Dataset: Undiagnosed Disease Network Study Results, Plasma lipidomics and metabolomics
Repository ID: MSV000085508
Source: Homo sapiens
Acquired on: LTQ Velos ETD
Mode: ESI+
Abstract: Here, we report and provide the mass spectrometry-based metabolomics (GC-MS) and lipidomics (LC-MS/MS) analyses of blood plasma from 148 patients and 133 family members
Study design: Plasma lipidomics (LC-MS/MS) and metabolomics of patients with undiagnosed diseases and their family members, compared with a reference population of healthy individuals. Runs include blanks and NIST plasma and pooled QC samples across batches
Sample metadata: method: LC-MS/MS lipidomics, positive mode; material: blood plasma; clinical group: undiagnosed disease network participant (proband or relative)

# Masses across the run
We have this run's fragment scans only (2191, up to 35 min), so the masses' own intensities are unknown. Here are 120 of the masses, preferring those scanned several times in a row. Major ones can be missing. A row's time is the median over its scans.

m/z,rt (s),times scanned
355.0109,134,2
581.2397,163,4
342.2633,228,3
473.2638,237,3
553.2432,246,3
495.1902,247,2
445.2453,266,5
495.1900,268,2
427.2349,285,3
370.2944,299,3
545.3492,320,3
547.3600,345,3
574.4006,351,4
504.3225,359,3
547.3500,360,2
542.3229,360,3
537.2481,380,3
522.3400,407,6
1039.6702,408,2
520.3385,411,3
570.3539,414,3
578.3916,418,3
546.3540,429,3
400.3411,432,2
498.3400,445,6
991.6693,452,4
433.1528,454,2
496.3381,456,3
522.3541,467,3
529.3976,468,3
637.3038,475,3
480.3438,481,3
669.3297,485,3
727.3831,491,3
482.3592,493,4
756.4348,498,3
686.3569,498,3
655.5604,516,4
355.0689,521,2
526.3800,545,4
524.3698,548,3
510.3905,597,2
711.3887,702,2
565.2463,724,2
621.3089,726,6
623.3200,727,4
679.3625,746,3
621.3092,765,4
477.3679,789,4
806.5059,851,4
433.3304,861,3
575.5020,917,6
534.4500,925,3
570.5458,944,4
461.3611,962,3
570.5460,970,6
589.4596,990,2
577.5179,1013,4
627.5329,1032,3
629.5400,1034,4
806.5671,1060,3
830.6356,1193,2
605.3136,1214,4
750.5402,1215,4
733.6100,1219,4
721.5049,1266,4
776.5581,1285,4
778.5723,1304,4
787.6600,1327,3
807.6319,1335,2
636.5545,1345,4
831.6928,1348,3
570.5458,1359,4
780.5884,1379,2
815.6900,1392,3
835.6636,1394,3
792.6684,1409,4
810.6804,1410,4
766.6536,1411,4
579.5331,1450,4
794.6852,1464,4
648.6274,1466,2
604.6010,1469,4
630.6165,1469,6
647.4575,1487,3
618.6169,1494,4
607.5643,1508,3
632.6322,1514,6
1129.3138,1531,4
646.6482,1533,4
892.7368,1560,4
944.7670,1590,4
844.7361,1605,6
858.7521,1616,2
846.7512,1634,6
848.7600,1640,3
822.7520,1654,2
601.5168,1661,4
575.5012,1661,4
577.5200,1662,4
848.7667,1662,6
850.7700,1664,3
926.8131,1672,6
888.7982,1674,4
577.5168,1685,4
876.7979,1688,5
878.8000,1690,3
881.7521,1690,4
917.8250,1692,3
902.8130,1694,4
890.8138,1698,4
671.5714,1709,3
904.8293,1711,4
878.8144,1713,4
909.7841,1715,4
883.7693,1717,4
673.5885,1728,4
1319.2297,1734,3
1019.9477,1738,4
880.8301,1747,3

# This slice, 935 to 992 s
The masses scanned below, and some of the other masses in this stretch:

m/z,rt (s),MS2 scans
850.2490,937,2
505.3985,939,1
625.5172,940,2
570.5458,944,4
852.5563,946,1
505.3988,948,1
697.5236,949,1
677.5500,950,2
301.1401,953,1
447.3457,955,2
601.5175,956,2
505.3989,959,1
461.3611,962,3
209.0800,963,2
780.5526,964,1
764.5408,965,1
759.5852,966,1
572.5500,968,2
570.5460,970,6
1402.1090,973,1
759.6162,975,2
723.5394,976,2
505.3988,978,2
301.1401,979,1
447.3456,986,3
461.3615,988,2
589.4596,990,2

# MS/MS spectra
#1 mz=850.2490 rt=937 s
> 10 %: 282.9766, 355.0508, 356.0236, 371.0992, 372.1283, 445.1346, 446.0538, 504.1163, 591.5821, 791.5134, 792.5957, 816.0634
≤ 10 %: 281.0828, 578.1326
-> Reads as siloxane background ion. This scan alone may not settle the call.

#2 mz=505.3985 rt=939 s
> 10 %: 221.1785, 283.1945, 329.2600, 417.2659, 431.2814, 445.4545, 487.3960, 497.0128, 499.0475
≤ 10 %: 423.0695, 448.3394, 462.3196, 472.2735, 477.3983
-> Tentative composition C30H53N2O4+. This scan alone may not settle the call. Some main peaks are unassigned, so the spectrum may be mixed.

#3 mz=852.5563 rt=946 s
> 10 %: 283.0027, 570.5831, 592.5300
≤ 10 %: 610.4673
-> Tentative composition C48H79NNaO10+. Another ion of the same compound would help confirm this.
Peak formulas, by exact mass:
  592.5300 C37H70NO4+

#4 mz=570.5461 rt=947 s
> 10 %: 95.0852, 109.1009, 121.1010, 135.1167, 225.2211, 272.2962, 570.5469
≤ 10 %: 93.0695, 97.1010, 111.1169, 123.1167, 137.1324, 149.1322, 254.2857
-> Fragments with one fitting formula: 149.1322 C11H17+, 137.1324 C10H17+, 135.1167 C10H15+, 123.1167 C9H15+, 121.1010 C9H13+, 111.1169 C8H15+, 109.1009 C8H13+, 97.1010 C7H13+, 95.0852 C7H11+, 93.0695 C7H9+. No formula scored well. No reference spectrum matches.

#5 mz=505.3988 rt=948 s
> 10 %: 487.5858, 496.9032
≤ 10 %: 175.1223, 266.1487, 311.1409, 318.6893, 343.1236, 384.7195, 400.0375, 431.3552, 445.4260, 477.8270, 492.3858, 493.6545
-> Tentative composition C30H53N2O4+. This scan alone may not settle the call. Some main peaks are unassigned, so the spectrum may be mixed.

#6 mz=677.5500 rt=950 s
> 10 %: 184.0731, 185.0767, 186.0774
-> Reads as inorganic or metal-containing ion. This scan alone may not settle the call.

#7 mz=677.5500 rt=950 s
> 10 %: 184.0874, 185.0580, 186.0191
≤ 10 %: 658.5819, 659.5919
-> Reads as inorganic or metal-containing ion. This scan alone may not settle the call.

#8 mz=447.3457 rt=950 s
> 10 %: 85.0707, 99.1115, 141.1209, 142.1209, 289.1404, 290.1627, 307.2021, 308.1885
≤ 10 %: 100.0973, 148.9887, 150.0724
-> Tentative composition C28H47O4+. This scan alone may not settle the call. Some main peaks are unassigned, so the spectrum may be mixed.

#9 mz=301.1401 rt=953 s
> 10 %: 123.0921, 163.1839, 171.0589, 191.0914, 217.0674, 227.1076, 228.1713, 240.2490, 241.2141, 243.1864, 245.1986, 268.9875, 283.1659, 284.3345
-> Tentative composition C16H22NaO4+. This scan alone may not settle the call.

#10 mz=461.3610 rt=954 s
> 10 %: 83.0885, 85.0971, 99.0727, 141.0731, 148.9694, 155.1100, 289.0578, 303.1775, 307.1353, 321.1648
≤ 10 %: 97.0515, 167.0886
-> Tentative composition C29H49O4+. This scan alone may not settle the call. Some main peaks are unassigned, so the spectrum may be mixed.

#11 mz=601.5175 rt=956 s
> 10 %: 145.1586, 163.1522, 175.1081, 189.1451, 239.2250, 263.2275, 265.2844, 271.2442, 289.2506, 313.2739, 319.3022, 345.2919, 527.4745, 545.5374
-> Tentative composition C39H69O4+.

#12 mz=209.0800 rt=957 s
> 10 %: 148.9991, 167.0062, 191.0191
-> Tentative composition C11H13O4+. This scan alone may not settle the call. Some main peaks are unassigned, so the spectrum may be mixed.

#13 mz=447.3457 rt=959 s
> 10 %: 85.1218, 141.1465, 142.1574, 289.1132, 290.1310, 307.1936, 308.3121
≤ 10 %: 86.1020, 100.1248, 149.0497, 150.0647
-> Tentative composition C28H47O4+. This scan alone may not settle the call. Some main peaks are unassigned, so the spectrum may be mixed.

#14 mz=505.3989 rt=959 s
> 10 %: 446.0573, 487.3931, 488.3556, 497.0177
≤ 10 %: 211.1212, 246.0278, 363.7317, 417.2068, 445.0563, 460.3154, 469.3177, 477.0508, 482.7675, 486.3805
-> Tentative composition C30H53N2O4+. This scan alone may not settle the call. Some main peaks are unassigned, so the spectrum may be mixed.

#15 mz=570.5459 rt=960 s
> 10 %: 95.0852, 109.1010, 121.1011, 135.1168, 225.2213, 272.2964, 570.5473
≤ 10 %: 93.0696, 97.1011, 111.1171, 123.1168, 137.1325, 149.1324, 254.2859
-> Fragments with one fitting formula: 149.1324 C11H17+, 137.1325 C10H17+, 135.1168 C10H15+, 123.1168 C9H15+, 121.1011 C9H13+, 111.1171 C8H15+, 109.1010 C8H13+, 97.1011 C7H13+, 95.0852 C7H11+, 93.0696 C7H9+. No formula scored well. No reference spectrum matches.

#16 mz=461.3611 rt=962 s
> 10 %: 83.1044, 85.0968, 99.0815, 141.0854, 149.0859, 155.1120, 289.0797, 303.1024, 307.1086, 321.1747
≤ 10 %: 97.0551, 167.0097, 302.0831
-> Composition C29H49O4+; not identified further. This scan alone may not settle the call. Some main peaks are unassigned, so the spectrum may be mixed.

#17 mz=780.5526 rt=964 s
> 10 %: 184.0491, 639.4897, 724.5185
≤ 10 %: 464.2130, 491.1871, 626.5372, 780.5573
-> Tentatively the lipid PC 36:5 (C44H79NO8P, [M]+).
Peak formulas, by exact mass:
  639.4897 C41H68O3P+
  780.5573 precursor

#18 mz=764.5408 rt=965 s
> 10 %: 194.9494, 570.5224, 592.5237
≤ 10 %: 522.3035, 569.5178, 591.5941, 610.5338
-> Tentative composition C40H79NO10P+. This scan alone may not settle the call.

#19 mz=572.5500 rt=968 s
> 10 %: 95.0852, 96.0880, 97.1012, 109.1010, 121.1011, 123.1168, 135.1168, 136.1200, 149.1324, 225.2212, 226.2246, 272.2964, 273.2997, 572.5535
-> Fragments with one fitting formula: 149.1324 C11H17+, 135.1168 C10H15+, 123.1168 C9H15+, 121.1011 C9H13+, 109.1010 C8H13+, 97.1012 C7H13+, 95.0852 C7H11+. No formula scored well. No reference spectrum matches.

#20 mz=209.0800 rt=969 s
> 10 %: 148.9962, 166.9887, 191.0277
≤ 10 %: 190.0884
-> Tentative composition C11H13O4+. This scan alone may not settle the call. Some main peaks are unassigned, so the spectrum may be mixed.

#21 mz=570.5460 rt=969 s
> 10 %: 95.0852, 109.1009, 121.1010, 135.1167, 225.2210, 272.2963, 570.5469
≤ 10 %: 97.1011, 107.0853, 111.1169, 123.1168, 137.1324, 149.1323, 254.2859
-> Fragments with one fitting formula: 149.1323 C11H17+, 137.1324 C10H17+, 135.1167 C10H15+, 123.1168 C9H15+, 121.1010 C9H13+, 111.1169 C8H15+, 109.1009 C8H13+, 107.0853 C8H11+, 97.1011 C7H13+, 95.0852 C7H11+. No formula scored well. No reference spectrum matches.

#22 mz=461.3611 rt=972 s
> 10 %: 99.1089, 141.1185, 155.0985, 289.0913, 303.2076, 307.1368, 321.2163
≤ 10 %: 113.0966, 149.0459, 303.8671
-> Tentative composition C29H49O4+. This scan alone may not settle the call. Some main peaks are unassigned, so the spectrum may be mixed.

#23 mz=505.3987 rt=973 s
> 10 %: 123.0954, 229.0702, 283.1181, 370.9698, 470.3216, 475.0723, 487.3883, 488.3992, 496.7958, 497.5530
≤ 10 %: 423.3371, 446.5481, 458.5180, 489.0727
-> Tentative composition C30H53N2O4+.

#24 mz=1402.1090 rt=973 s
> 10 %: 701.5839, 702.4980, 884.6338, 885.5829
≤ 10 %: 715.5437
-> Composition C78H155N4O12P2+; not identified further. Another ion of the same compound would help confirm this. Some main peaks are unassigned, so the spectrum may be mixed.

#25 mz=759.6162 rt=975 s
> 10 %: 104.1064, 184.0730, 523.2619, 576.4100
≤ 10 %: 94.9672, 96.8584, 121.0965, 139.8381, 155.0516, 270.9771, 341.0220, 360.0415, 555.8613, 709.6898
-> Fragments with one fitting formula: 121.0965 C4H13N2O2+, 104.1064 C5H14NO+. No formula scored well. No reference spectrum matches.

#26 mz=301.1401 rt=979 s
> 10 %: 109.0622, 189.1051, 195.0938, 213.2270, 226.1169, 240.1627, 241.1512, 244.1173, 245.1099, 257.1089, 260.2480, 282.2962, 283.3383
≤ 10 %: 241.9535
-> Composition C16H22NaO4+; not identified further. Another ion of the same compound would help confirm this.

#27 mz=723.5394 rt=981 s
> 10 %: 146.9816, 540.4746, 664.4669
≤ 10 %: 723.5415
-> Tentatively the lipid SM 34:2;O2 (C39H77N2O6P, [M+Na]+).
Peak formulas, by exact mass:
  146.9816 C2H5NaO4P+
  664.4669 C36H68NNaO6P+ (C3H9N lost)
  723.5415 precursor

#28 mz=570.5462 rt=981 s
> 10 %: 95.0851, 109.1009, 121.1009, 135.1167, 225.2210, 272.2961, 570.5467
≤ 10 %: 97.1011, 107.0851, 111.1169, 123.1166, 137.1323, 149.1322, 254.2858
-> Fragments with one fitting formula: 149.1322 C11H17+, 137.1323 C10H17+, 135.1167 C10H15+, 123.1166 C9H15+, 121.1009 C9H13+, 111.1169 C8H15+, 109.1009 C8H13+, 107.0851 C8H11+, 97.1011 C7H13+, 95.0851 C7H11+. No formula scored well. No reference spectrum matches.

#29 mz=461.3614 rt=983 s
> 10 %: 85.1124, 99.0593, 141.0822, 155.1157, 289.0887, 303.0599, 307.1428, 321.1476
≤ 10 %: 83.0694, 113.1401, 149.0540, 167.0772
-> Composition C29H49O4+; not identified further. This scan alone may not settle the call. Some main peaks are unassigned, so the spectrum may be mixed.

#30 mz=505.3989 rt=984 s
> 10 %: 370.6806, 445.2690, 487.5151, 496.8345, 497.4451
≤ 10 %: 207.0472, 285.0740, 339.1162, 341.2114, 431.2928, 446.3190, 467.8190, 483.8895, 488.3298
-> Tentative composition C30H53N2O4+. This scan alone may not settle the call. Some main peaks are unassigned, so the spectrum may be mixed.

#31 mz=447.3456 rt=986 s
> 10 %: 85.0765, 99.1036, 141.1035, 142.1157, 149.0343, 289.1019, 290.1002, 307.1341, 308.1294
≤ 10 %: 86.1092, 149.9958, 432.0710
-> Tentative composition C28H47O4+. This scan alone may not settle the call. Some main peaks are unassigned, so the spectrum may be mixed.

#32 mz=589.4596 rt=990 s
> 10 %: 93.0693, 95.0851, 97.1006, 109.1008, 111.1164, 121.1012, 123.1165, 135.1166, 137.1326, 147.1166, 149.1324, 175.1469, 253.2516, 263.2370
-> Tentative formulas, best first: C40H61O3+ 0.75; C32H65N2O5S+ 0.09. If C40H61O3+: assigned ions: 263.2370 C18H31O+, 253.2516 C17H33O+, 175.1469 C13H19+, 149.1324 C11H17+, 147.1166 C11H15+, 137.1326 C10H17+, 135.1166 C10H15+, 123.1165 C9H15+, 121.1012 C9H13+, 111.1164 C8H15+, 109.1008 C8H13+, 97.1006 C7H13+, 95.0851 C7H11+, 93.0693 C7H9+. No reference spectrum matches.

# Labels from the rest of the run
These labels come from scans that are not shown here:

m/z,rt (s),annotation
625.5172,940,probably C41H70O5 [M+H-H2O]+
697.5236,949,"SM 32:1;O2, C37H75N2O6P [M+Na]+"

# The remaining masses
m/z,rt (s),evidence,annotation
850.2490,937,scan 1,probably a siloxane background ion
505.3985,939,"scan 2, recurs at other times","tentatively C30H53N2O4+ (the spectrum may be mixed) (perhaps background, or a peak's tail)"
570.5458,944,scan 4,unlabelled
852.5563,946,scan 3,tentatively C48H79NNaO10+
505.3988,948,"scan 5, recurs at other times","tentatively C30H53N2O4+ (the spectrum may be mixed) (perhaps background, or a peak's tail)"
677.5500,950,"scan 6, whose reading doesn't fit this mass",unlabelled
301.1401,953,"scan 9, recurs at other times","tentatively C16H22NaO4+ (perhaps background, or a peak's tail)"
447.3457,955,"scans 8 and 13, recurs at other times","tentatively C28H47O4+ (the spectrum may be mixed) (perhaps background, or a peak's tail)"
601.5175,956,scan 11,tentatively C39H69O4+
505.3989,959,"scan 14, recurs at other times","tentatively C30H53N2O4+ (the spectrum may be mixed) (perhaps background, or a peak's tail)"
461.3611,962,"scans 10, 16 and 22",tentatively C29H49O4+ (the spectrum may be mixed)
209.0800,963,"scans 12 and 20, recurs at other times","tentatively C11H13O4+ (the spectrum may be mixed) (perhaps background, or a peak's tail)"
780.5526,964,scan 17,"tentatively PC 36:5, C44H79NO8P [M]+"
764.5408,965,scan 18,tentatively C40H79NO10P+
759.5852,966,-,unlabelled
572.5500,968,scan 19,unlabelled
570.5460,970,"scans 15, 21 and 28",unlabelled
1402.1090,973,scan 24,probably C78H155N4O12P2+ (the spectrum may be mixed)
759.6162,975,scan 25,unlabelled
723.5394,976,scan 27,"tentatively SM 34:2;O2, C39H77N2O6P [M+Na]+"
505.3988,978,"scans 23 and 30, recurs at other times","tentatively C30H53N2O4+ (perhaps background, or a peak's tail)"
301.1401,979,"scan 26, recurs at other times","probably C16H22NaO4+ (perhaps background, or a peak's tail)"
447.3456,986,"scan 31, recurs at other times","tentatively C28H47O4+ (the spectrum may be mixed) (perhaps background, or a peak's tail)"
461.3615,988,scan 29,probably C29H49O4+ (the spectrum may be mixed)
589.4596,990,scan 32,unlabelled